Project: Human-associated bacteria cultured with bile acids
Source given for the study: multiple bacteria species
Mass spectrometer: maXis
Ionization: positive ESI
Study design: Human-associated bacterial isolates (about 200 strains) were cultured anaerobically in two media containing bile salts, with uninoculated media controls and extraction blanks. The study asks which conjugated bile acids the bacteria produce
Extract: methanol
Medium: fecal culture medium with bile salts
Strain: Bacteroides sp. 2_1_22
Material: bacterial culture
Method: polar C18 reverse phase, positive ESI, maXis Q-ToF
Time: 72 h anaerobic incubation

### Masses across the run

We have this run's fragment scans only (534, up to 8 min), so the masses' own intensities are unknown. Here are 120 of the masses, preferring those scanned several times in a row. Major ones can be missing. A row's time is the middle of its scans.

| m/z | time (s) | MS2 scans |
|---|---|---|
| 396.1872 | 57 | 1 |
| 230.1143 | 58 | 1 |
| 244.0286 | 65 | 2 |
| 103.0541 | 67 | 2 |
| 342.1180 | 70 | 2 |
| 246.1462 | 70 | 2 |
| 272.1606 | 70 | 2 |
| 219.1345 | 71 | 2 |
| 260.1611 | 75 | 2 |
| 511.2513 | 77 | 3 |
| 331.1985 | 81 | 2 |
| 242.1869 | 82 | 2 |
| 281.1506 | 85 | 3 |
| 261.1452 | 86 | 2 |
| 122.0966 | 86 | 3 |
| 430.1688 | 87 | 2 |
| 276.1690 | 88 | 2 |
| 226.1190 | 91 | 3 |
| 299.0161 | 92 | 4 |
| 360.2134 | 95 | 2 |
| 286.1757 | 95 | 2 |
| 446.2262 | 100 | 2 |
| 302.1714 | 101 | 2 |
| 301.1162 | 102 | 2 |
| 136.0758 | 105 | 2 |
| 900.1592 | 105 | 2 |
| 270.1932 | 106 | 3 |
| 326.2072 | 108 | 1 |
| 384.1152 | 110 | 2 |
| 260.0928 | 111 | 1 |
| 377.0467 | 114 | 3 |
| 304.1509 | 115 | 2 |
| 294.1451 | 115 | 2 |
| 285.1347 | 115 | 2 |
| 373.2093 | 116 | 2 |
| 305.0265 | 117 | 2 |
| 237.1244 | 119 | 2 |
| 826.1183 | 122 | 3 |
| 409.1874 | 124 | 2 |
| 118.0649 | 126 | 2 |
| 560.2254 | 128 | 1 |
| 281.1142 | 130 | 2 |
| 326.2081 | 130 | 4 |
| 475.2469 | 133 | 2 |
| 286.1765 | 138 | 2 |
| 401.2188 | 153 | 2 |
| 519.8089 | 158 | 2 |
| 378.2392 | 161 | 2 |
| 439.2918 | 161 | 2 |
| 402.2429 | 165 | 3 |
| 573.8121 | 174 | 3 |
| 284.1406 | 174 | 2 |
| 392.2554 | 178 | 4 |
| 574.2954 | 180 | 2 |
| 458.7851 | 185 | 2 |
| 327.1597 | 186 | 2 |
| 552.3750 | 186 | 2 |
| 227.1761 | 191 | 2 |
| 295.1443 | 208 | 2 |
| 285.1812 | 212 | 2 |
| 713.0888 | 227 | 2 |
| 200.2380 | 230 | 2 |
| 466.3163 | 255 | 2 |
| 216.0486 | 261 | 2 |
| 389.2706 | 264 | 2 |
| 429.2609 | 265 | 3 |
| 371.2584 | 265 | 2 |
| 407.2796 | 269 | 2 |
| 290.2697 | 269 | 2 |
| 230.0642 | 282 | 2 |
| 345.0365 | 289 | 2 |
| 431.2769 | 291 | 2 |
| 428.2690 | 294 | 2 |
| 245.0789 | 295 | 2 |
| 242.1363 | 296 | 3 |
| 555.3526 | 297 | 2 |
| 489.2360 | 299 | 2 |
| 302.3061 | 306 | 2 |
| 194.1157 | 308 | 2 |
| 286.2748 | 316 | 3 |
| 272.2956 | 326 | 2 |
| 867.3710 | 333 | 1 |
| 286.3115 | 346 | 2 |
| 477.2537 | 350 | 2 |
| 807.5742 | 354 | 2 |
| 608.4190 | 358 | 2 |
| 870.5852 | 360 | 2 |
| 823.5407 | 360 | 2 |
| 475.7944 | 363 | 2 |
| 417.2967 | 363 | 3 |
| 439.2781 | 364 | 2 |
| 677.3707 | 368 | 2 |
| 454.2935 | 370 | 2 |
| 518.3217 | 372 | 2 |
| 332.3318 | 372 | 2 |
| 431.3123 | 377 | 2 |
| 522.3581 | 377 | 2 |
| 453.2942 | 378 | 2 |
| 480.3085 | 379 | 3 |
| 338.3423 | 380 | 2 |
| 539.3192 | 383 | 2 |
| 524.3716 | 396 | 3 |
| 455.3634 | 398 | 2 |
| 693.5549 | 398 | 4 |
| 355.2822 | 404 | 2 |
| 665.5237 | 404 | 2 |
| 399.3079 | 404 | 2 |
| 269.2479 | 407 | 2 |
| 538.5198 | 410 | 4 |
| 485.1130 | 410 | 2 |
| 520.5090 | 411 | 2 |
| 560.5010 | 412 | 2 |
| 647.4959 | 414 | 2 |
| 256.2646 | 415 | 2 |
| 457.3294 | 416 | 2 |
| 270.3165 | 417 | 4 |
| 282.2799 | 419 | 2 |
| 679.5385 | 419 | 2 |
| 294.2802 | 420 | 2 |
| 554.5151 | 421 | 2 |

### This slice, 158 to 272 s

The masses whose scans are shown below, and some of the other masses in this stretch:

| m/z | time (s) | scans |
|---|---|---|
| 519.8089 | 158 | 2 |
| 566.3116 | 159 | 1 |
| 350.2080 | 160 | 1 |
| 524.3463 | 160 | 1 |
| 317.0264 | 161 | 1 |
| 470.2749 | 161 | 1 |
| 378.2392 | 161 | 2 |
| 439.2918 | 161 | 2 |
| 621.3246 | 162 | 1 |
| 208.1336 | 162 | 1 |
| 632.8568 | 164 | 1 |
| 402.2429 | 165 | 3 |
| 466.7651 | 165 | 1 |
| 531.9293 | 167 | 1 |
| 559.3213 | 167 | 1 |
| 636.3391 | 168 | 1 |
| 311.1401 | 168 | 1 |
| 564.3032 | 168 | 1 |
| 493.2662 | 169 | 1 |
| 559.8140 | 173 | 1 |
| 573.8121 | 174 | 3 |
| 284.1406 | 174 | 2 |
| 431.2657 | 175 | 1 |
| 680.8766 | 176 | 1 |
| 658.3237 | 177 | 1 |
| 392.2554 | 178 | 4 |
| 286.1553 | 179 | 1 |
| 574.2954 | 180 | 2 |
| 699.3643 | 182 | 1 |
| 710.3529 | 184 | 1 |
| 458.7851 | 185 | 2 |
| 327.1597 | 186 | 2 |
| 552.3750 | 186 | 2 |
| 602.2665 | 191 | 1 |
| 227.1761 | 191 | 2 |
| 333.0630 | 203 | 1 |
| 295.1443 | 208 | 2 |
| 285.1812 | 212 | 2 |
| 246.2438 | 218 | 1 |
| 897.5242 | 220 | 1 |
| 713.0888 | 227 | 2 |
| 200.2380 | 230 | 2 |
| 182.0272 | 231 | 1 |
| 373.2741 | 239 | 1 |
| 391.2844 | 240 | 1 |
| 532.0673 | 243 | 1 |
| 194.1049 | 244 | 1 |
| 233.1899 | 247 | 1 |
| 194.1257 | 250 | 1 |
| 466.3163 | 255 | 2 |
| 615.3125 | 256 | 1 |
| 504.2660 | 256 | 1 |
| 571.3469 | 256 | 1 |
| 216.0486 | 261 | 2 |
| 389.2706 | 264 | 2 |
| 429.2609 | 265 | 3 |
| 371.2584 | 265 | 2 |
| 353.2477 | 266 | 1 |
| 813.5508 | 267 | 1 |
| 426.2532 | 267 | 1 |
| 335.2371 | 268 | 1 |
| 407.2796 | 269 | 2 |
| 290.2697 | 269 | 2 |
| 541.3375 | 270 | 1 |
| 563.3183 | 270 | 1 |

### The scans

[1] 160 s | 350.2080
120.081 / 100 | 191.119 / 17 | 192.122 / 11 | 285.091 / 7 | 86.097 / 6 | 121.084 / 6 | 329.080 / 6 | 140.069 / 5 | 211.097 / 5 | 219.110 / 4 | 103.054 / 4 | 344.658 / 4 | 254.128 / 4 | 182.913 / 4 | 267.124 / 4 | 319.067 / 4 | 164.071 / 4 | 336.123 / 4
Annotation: C18H28N3O4+; most likely C18H27N3O4 as [M+H]+. No structure assigned.
Candidates for C18H27N3O4 [M+H]+, with the chance of each:
Phe-Ala-Ile, CCC(C)C(NC(=O)C(C)NC(=O)C(N)Cc1ccccc1)C(=O)O, p=0.23
Ala-Phe-Ile, CCC(C)C(NC(=O)C(Cc1ccccc1)NC(=O)C(C)N)C(=O)O, p=0.13
Ala-Phe-Leu, CC(C)CC(NC(=O)C(Cc1ccccc1)NC(=O)C(C)N)C(=O)O, p=0.08
Phe-Leu-Ala, CC(C)CC(NC(=O)C(N)Cc1ccccc1)C(=O)NC(C)C(=O)O, p=0.06
Phe-Ile-Ala, CCC(C)C(NC(=O)C(N)Cc1ccccc1)C(=O)NC(C)C(=O)O, p=0.05
none of these, p=0.45
Assigned peaks:
254.128 C15H16N3O+
211.097 C11H15O4+ (loss of C7H13N3)
192.122 C8H18NO4+ (loss of C10H10N2)
120.081 C8H10N+
103.054 C8H7+
86.097 C5H12N+

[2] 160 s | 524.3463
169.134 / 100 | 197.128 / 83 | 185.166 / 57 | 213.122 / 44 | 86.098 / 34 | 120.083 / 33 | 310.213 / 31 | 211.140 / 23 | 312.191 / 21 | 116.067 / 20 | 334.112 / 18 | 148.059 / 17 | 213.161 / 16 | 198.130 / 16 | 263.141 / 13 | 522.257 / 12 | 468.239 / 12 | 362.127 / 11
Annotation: Ion formula probably C26H46N5O6+.
Candidates for C26H45N5O6 [M+H]+, with the chance of each:
CC(C)CC(NC(=O)C(N)C(C)C)C(=O)N1CCCC1C(=O)NC(C(=O)N1CCCC1C(=O)O)C(C)C, p=0.10
none of these, p=0.90
Assigned peaks:
312.191 C15H26N3O4+
310.213 C16H28N3O3+
263.141 C17H17N3+•
213.161 C11H21N2O2+
213.122 C8H15N5O2+•
211.140 C6H19N4O4+
197.128 C10H17N2O2+
169.134 C9H17N2O+

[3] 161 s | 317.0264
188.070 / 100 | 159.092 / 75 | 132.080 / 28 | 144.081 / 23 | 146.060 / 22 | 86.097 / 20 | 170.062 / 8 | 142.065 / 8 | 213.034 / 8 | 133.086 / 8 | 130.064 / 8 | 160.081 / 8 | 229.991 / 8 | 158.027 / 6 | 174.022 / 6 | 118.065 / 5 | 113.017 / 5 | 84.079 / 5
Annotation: Fragments with one fitting formula: 86.097 C5H12N+. Possible markers: 86.097 (leucine or isoleucine immonium). Candidate ion formulas, none certain: C11H13N2O5S2+, score 0.17; C10H13F2KN2O3P+, score 0.10. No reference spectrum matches.

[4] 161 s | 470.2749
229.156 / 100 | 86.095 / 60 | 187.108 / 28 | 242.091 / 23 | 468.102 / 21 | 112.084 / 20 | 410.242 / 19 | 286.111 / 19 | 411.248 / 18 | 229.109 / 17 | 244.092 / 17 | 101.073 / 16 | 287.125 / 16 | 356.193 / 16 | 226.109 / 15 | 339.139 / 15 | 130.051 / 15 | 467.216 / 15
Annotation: Ion formula probably C24H40NO8+. This scan alone may not settle the call. Some main peaks are unassigned, so the spectrum may be mixed.

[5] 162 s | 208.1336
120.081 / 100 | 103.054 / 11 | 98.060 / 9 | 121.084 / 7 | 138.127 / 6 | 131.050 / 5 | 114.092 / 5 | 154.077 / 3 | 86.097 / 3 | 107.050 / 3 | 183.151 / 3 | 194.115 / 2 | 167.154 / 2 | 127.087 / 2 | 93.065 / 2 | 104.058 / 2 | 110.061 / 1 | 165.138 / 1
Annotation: Composition C12H18NO2+; not identified further.
Assigned peaks:
138.127 C9H16N+ (loss of C3H2O2)
131.050 C9H7O+
120.081 C8H10N+ (loss of C4H8O2)
114.092 C6H12NO+ (loss of C6H6O)
103.054 C8H7+ (loss of C4H11NO2)
98.060 C5H8NO+ (loss of C7H10O)

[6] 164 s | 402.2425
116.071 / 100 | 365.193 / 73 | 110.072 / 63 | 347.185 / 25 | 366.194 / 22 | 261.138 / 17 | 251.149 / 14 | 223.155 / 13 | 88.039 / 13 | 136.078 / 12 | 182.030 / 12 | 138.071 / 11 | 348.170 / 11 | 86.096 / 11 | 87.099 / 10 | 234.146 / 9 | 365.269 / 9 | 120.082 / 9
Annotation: Ion formula probably C19H36N3O4S+.
Candidates for C19H35N3O4S [M+H]+, with the chance of each:
N-Acetylleucyl-leucyl-methioninal, CSCCC(C=O)NC(=O)C(CC(C)C)NC(=O)C(CC(C)C)NC(C)=O, p=0.47
none of these, p=0.53
Assigned peaks:
116.071 C5H10NO2+
110.072 C5H8N3+
88.039 C3H6NO2+
86.096 C5H12N+

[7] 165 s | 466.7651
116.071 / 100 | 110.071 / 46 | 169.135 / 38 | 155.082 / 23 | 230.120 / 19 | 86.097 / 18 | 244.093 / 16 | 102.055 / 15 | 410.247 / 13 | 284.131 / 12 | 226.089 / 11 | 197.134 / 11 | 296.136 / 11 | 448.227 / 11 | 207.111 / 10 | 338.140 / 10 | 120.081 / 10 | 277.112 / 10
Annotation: Fragments with one fitting formula: 120.081 C8H10N+, 116.071 C5H10NO2+, 102.055 C4H8NO2+. No confident formula. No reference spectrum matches.

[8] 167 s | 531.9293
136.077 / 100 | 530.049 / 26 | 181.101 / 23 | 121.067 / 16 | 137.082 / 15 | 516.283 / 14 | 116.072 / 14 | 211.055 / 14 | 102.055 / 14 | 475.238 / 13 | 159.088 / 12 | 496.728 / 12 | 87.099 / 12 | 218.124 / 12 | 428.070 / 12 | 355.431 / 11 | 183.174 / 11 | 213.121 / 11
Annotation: Fragments with one fitting formula: 102.055 C4H8NO2+. No confident formula. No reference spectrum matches.

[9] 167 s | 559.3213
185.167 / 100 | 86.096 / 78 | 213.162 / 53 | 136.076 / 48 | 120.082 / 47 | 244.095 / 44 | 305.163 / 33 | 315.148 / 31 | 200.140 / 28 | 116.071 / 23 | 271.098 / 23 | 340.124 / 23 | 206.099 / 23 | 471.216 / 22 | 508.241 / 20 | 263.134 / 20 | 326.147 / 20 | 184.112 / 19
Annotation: Fragments with one fitting formula: 136.076 C8H10NO+, 116.071 C5H10NO2+, 86.096 C5H12N+. Possible markers: 136.076 (tyrosine immonium), 86.096 (leucine or isoleucine immonium). No confident formula. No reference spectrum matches.

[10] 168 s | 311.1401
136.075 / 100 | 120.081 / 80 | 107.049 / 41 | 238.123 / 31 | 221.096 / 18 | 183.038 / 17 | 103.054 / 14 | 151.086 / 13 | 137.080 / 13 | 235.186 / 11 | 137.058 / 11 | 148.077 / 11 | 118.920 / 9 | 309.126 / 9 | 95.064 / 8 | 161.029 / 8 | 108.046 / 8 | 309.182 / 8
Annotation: C18H19N2O3+; most likely C18H18N2O3 as [M+H]+. No structure assigned.
Candidates for C18H18N2O3 [M+H]+, with the chance of each:
cyclo(L-Tyr-Phe), O=C1NC(Cc2ccc(O)cc2)C(=O)NC1Cc1ccccc1, p=0.22
none of these, p=0.78
Assigned peaks:
238.123 C16H16NO+ (loss of C2H3NO2)
221.096 C16H13O+ (loss of C2H6N2O2)
151.086 C8H11N2O+ (loss of C10H8O2)
136.075 C8H10NO+ (loss of C10H9NO2)
120.081 C8H10N+ (loss of C10H9NO3)
107.049 C7H7O+
103.054 C8H7+

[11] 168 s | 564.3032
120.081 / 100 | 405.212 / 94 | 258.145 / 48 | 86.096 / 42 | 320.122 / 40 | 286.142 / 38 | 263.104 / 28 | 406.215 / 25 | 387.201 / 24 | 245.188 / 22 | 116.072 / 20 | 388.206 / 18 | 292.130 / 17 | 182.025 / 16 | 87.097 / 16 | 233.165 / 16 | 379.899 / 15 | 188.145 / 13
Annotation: Ion formula probably C27H42N5O8+.
Assigned peaks:
405.212 C20H29N4O5+ (loss of C7H13NO3)
388.206 C17H30N3O7+ (loss of C10H12N2O)
387.201 C19H31O8+ (loss of C8H11N5)
263.104 C13H15N2O4+
258.145 C11H20N3O4+
245.188 C15H23N3+•
233.165 C14H21N2O+
120.081 C8H10N+
86.096 C5H12N+

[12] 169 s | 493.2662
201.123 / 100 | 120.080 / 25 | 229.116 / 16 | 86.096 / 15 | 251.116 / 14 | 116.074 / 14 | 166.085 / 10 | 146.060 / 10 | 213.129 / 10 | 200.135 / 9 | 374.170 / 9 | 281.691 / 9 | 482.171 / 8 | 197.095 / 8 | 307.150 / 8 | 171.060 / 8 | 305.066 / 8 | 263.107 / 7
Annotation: Ion formula probably C24H37N4O7+.
Candidates for C24H36N4O7 [M+H]+, with the chance of each:
Asp-Leu-Phe-Val, CC(C)CC(NC(=O)C(N)CC(=O)O)C(=O)NC(Cc1ccccc1)C(=O)NC(C(=O)O)C(C)C, p=0.16
none of these, p=0.84
Assigned peaks:
374.170 C19H24N3O5+ (loss of C5H13NO2)
307.150 C12H23N2O7+ (loss of C12H14N2)
305.066 C15H13O7+ (loss of C9H24N4)
263.107 C18H15O2+
251.116 C13H17NO4+•
201.123 C9H17N2O3+
197.095 C14H13O+
166.085 C7H10N4O+•
146.060 C9H8NO+
120.080 C8H10N+
86.096 C5H12N+

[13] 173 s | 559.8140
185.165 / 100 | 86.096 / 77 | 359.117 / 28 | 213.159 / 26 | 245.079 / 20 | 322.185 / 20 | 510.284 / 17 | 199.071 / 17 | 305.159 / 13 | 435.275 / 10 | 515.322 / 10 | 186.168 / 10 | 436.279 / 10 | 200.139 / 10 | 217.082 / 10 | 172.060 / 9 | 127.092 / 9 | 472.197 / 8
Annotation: Fragments with one fitting formula: 86.096 C5H12N+. Possible markers: 86.096 (leucine or isoleucine immonium). No confident formula. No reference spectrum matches.

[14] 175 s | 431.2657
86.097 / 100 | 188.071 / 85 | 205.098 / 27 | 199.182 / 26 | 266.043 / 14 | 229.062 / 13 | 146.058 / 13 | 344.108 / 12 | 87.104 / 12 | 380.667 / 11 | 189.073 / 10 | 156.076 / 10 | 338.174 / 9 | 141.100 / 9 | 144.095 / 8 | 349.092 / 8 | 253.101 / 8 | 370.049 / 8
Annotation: Composition C23H35N4O4+; not identified further.
Assigned peaks:
338.174 C21H24NO3+
205.098 C11H13N2O2+
199.182 C11H23N2O+
188.071 C11H10NO2+
86.097 C5H12N+

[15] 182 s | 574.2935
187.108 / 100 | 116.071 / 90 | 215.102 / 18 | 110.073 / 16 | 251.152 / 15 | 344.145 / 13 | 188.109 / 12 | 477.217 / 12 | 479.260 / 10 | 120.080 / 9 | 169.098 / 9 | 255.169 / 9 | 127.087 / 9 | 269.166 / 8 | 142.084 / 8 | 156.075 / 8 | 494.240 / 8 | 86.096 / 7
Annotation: Fragments with one fitting formula: 127.087 C6H11N2O+, 120.080 C8H10N+, 116.071 C5H10NO2+, 86.096 C5H12N+. No confident formula. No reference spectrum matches.

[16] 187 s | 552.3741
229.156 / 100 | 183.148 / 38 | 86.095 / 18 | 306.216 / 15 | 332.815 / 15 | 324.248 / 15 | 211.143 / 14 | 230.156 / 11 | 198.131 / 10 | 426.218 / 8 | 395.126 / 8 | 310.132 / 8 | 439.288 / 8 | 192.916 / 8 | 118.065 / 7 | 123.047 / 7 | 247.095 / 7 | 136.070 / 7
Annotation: Ion formula probably C28H50N5O6+. This scan alone may not settle the call.

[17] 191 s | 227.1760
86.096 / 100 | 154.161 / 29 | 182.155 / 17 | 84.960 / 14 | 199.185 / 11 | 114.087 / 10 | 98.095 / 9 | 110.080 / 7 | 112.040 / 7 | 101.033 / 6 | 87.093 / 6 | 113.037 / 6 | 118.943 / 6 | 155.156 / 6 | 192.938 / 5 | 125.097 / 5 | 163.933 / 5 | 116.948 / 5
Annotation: Composition C12H23N2O2+; not identified further. Likely class: Carboxylic acids and derivatives.
Candidates, with the chance of each:
Leucylleucine, CC(C)CC(N)C(=O)NC(CC(C)C)C(=O)O as [M+H-H2O]+, p=0.27
Cyclo-(Leu-Ile), CCC(C)C1N=C(O)C(CC(C)C)N=C1O as [M+H]+, p=0.10
Cyclo(L-leucyl-leucyl), CC(C)CC1NC(=O)C(CC(C)C)NC1=O as [M+H]+, p=0.07
none of these, p=0.56
Assigned peaks:
125.097 C8H13O+ (loss of C4H10N2O)
86.096 C5H12N+ (loss of C7H11NO2)

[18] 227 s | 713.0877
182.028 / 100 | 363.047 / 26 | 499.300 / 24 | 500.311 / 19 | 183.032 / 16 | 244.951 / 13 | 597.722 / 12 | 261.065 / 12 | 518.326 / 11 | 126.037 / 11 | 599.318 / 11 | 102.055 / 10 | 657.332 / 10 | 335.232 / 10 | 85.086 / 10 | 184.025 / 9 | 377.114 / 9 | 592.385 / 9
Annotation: Fragments with one fitting formula: 102.055 C4H8NO2+. No confident formula. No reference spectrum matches.

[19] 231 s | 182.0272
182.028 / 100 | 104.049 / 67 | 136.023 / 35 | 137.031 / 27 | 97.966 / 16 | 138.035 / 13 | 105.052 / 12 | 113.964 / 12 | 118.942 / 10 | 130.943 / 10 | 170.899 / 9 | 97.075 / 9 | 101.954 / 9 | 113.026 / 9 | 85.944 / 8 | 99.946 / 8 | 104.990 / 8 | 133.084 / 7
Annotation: C8H8NO2S+; most likely C8H7NO2S as [M+H]+. No structure assigned.

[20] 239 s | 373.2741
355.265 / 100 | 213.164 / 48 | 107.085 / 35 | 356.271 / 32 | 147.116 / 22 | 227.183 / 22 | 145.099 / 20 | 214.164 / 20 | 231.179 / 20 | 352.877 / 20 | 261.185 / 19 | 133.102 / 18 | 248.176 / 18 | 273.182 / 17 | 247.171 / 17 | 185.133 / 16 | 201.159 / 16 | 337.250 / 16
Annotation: Composition C24H37O3+; not identified further.

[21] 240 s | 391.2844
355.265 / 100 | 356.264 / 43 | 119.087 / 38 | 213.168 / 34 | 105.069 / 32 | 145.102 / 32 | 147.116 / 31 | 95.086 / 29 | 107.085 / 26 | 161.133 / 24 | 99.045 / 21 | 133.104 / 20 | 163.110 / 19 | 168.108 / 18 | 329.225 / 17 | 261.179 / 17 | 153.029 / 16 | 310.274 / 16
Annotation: Composition C24H39O4+; not identified further. Some main peaks are unassigned, so the spectrum may be mixed.

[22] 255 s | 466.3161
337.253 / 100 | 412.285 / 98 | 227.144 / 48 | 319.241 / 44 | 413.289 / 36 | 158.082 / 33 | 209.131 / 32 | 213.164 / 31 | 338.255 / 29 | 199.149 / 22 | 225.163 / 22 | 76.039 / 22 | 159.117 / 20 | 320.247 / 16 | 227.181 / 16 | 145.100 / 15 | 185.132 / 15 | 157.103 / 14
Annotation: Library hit: glycocholic acid; C26H43NO6; [M+H]+; CC(CCC(=O)NCC(=O)O)C1CCC2C3C(O)CC4CC(O)CCC4(C)C3CC(O)C12C. Regioisomers cannot be ruled out by MS2. (Lipids and lipid-like molecules > Steroids and steroid derivatives).
Assigned peaks:
412.285 C26H38NO3+ (loss of 3 H2O)
337.253 C24H33O+
319.241 C24H31+
227.144 C16H19O+
225.163 C17H21+
213.164 C16H21+
199.149 C15H19+
185.132 C14H17+
159.117 C12H15+

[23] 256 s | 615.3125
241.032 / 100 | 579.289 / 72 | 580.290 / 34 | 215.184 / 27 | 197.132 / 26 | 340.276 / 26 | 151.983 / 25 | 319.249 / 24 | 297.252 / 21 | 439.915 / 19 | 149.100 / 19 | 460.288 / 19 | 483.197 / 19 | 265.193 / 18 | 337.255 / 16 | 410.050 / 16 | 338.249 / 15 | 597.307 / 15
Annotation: C30H51N2O7S2+; most likely C30H50N2O7S2 as [M+H]+. No structure assigned. Likely class: Steroids and steroid derivatives. This scan alone may not settle the call.
Candidates for C30H50N2O7S2 [M+H]+, with the chance of each:
CC(CCC(=O)NC(CSSCC(N)C(=O)O)C(=O)O)C1CCC2C3CCC4CC(O)CCC4(C)C3CC(O)C12C (in silico), p=0.19
none of these, p=0.81
Assigned peaks:
579.289 C30H47N2O5S2+ (loss of 2 H2O)
483.197 C23H35N2O5S2+ (loss of C7H16O2)
460.288 C27H42NO3S+ (loss of C3H9NO4S)
340.276 C24H36O+•
337.255 C21H37OS+
297.252 C17H33N2O2+
265.193 C12H29N2O2S+
197.132 C15H17+
149.100 C7H17OS+

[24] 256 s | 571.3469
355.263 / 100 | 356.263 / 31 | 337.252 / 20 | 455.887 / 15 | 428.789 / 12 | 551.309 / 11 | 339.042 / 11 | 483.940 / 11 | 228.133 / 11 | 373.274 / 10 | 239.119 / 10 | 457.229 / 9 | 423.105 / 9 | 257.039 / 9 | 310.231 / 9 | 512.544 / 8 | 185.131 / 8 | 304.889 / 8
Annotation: Composition C30H51O10+; not identified further. This scan alone may not settle the call. Some main peaks are unassigned, so the spectrum may be mixed.

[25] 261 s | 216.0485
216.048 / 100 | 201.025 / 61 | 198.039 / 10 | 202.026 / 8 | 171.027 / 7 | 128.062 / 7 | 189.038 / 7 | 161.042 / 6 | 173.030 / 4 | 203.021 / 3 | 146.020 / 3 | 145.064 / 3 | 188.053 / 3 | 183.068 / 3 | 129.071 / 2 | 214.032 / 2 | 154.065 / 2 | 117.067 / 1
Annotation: C12H10NOS+; most likely C12H9NOS as [M+H]+. No structure assigned.
Assigned peaks:
216.048 C12H10NOS+ (precursor)
201.025 C11H7NOS+•
188.053 C11H10NS+ (loss of CO)
171.027 C11H7S+ (loss of CH3NO)
161.042 C10H9S+ (loss of C2HNO)
145.064 C10H9O+ (loss of C2HNS)
128.062 C10H8+•

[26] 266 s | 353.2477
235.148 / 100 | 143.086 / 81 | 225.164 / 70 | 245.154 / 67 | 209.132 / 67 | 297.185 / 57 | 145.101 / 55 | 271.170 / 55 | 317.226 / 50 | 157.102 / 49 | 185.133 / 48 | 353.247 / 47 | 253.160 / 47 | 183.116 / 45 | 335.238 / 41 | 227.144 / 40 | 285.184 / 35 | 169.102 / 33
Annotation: Composition C24H33O2+; not identified further. Likely class: Steroids and steroid derivatives.
Assigned peaks:
353.247 C24H33O2+ (precursor)
335.238 C24H31O+ (loss of H2O)
317.226 C24H29+ (loss of 2 H2O)
297.185 C20H25O2+ (loss of C4H8)
285.184 C19H25O2+ (loss of C5H8)
271.170 C18H23O2+ (loss of C6H10)
253.160 C18H21O+ (loss of C6H12O)
245.154 C16H21O2+ (loss of C8H12)
235.148 C18H19+ (loss of C6H14O2)
227.144 C16H19O+ (loss of C8H14O)
225.164 C17H21+ (loss of C7H12O2)
209.132 C16H17+ (loss of C8H16O2)
185.133 C14H17+ (loss of C10H16O2)
183.116 C14H15+ (loss of C10H18O2)
169.102 C13H13+ (loss of C11H20O2)
157.102 C12H13+ (loss of C12H20O2)
145.101 C11H13+
143.086 C11H11+

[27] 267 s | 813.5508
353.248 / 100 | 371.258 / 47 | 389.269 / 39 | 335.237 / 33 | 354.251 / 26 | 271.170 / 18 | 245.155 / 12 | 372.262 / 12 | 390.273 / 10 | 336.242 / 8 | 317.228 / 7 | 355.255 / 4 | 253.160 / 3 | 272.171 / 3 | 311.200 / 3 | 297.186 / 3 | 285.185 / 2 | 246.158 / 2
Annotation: Composition C48H77O10+; not identified further. Likely class: Steroids and steroid derivatives.
Assigned peaks:
389.269 C24H37O4+
371.258 C24H35O3+
353.248 C24H33O2+
335.237 C24H31O+
317.228 C24H29+
271.170 C18H23O2+
245.155 C16H21O2+

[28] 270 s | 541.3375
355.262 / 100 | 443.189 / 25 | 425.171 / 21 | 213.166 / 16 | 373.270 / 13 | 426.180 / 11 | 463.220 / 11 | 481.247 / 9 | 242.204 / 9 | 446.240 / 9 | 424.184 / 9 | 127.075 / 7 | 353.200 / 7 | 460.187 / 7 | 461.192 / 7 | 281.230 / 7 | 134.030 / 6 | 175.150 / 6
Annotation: Composition C29H49O9+; not identified further. This scan alone may not settle the call. Some main peaks are unassigned, so the spectrum may be mixed.

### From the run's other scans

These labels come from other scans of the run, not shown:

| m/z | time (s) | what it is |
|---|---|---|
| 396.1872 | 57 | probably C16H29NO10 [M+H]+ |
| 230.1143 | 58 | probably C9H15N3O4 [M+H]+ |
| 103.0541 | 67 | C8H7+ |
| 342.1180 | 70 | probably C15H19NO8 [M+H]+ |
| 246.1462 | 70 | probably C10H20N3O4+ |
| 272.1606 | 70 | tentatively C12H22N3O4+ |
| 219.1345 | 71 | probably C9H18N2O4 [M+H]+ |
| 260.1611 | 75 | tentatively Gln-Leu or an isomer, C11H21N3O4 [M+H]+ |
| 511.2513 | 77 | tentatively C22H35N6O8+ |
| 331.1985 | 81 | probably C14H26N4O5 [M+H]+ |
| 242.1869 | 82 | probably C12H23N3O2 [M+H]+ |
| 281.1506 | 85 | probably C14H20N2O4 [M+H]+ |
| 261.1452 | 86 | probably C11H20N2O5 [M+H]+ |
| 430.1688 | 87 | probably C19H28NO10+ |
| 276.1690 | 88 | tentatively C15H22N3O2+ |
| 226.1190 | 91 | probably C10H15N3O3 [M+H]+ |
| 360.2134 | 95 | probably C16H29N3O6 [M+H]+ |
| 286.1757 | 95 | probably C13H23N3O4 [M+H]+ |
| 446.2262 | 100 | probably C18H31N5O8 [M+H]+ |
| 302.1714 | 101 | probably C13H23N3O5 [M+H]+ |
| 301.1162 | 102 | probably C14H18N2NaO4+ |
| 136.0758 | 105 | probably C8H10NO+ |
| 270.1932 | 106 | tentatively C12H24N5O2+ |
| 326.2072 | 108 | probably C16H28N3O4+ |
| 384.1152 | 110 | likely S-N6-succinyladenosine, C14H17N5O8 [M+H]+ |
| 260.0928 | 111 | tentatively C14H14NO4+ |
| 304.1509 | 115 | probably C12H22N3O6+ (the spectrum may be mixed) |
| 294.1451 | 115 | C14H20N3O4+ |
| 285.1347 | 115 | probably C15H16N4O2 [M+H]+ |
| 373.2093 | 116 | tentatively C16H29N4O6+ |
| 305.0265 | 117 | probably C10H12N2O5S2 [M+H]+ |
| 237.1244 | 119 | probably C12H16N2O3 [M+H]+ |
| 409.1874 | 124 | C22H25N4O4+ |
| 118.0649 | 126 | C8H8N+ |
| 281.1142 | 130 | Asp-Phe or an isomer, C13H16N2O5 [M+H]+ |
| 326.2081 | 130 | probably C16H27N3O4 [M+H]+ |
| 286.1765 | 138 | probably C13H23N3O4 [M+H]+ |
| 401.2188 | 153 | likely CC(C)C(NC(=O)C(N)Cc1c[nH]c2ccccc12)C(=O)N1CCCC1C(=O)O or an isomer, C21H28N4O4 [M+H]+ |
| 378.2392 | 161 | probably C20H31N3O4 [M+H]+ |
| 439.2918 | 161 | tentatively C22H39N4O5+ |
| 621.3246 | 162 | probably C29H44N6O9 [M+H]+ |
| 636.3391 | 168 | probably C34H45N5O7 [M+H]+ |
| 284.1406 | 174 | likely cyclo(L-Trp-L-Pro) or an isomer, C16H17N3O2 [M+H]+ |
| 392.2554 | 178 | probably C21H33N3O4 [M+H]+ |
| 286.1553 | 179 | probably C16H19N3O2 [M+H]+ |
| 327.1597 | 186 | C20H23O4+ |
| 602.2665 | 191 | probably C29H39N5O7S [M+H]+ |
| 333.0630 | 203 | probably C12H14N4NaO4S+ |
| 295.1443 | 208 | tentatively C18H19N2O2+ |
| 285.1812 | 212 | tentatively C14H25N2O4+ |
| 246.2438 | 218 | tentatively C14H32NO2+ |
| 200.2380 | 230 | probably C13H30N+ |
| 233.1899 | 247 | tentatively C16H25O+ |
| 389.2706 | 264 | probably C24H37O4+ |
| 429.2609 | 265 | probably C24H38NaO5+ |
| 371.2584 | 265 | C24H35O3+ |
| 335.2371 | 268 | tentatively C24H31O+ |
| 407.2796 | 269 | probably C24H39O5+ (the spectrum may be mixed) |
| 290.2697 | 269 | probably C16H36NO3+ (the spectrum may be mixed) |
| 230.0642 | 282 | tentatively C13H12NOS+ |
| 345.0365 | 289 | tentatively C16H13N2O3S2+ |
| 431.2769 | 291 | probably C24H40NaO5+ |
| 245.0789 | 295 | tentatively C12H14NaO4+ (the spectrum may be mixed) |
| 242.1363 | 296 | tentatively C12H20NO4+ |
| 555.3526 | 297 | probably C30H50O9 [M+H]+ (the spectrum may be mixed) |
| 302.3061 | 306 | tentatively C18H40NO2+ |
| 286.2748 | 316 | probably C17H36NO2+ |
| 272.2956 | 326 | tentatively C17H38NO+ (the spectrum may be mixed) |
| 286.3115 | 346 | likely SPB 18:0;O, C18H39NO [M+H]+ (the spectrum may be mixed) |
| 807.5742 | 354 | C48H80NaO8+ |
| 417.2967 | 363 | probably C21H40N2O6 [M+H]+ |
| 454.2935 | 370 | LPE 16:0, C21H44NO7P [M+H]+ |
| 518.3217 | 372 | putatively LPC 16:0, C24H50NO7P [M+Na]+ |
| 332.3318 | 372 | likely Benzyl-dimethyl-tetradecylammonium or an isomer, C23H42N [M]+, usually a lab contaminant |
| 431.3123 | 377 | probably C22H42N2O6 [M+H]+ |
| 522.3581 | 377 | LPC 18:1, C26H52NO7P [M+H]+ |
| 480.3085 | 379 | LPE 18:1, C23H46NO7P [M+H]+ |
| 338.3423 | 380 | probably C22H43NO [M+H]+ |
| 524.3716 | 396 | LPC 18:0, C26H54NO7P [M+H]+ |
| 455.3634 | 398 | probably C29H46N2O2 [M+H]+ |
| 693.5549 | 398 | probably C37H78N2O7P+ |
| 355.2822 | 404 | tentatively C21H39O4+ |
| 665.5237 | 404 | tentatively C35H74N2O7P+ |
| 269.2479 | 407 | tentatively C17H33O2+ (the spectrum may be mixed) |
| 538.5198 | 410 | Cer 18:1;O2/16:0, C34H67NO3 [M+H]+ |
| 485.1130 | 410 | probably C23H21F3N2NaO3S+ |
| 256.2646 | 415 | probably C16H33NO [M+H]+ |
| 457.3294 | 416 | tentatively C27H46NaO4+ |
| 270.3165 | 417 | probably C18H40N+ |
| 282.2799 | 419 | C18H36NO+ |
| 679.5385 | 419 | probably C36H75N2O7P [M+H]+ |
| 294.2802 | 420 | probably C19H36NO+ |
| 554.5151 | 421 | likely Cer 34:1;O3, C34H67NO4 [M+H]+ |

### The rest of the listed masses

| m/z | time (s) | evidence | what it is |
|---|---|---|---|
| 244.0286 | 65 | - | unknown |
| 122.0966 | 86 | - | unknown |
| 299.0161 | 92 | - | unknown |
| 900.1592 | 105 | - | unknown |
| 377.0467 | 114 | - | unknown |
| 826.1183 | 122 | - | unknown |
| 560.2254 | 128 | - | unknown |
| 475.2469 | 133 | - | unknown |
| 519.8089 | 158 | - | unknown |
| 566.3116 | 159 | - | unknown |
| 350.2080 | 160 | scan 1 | probably C18H27N3O4 [M+H]+ |
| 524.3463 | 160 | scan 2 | tentatively C26H46N5O6+ |
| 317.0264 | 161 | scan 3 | unknown |
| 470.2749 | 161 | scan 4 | tentatively C24H40NO8+ (the spectrum may be mixed) |
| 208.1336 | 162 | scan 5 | C12H18NO2+ |
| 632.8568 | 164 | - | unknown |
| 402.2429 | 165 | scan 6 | tentatively C19H36N3O4S+ |
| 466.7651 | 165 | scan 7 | unknown |
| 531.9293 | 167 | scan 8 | unknown |
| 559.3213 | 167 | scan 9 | unknown |
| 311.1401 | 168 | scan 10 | probably C18H18N2O3 [M+H]+ |
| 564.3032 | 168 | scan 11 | tentatively C27H42N5O8+ |
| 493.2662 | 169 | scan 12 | tentatively C24H37N4O7+ |
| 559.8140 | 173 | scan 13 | unknown |
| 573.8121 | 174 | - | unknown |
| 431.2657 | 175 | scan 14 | C23H35N4O4+ |
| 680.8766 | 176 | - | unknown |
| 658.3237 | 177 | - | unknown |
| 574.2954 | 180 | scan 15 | unknown |
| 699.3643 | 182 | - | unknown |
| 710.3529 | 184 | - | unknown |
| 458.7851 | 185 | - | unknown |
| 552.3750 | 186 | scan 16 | tentatively C28H50N5O6+ |
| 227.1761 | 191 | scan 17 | C12H23N2O2+ |
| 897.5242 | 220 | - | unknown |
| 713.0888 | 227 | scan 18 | unknown |
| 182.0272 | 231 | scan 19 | probably C8H7NO2S [M+H]+ |
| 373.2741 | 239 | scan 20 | probably C24H37O3+ |
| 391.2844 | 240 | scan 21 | probably C24H39O4+ (the spectrum may be mixed) |
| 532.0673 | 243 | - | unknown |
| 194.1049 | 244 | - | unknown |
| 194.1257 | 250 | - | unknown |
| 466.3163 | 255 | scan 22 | putatively glycocholic acid, C26H43NO6 [M+H]+ |
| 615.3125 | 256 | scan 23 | probably C30H50N2O7S2 [M+H]+ |
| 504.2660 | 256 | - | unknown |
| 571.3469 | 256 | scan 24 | probably C30H51O10+ (the spectrum may be mixed) |
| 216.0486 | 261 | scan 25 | probably C12H9NOS [M+H]+ |
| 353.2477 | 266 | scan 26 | C24H33O2+ |
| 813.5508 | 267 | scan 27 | C48H77O10+ |
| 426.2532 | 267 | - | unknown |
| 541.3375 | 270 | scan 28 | probably C29H49O9+ (the spectrum may be mixed) |
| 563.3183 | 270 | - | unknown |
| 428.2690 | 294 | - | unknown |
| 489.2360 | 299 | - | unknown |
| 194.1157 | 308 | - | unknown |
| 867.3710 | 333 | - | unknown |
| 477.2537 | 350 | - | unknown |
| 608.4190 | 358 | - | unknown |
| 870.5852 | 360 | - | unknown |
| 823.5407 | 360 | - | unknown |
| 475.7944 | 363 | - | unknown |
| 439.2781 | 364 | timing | probably [M+Na]+ of the molecule that gives 417.2967 (C21H40N2O6) |
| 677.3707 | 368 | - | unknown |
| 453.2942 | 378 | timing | probably [M+Na]+ of the molecule that gives 431.3123 (C22H42N2O6) |
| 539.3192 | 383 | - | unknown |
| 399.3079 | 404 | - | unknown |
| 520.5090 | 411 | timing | probably [M+H-H2O]+ of the molecule that gives 538.5198 (Cer 18:1;O2/16:0) |
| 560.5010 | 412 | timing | probably [M+Na]+ of the molecule that gives 538.5198 (Cer 18:1;O2/16:0) |
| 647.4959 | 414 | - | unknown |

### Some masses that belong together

- At 363 s, 2 masses probably come from one molecule, C21H40N2O6: 417.2967 [M+H]+ and 439.2781 [M+Na]+.
- At 377 s, 2 masses probably come from one molecule, C22H42N2O6: 431.3123 [M+H]+ and 453.2942 [M+Na]+.
- At 410 s, 3 masses probably come from one molecule, Cer 18:1;O2/16:0 (C34H67NO3): 538.5198 [M+H]+, 560.5010 [M+Na]+ and 520.5090 [M+H-H2O]+.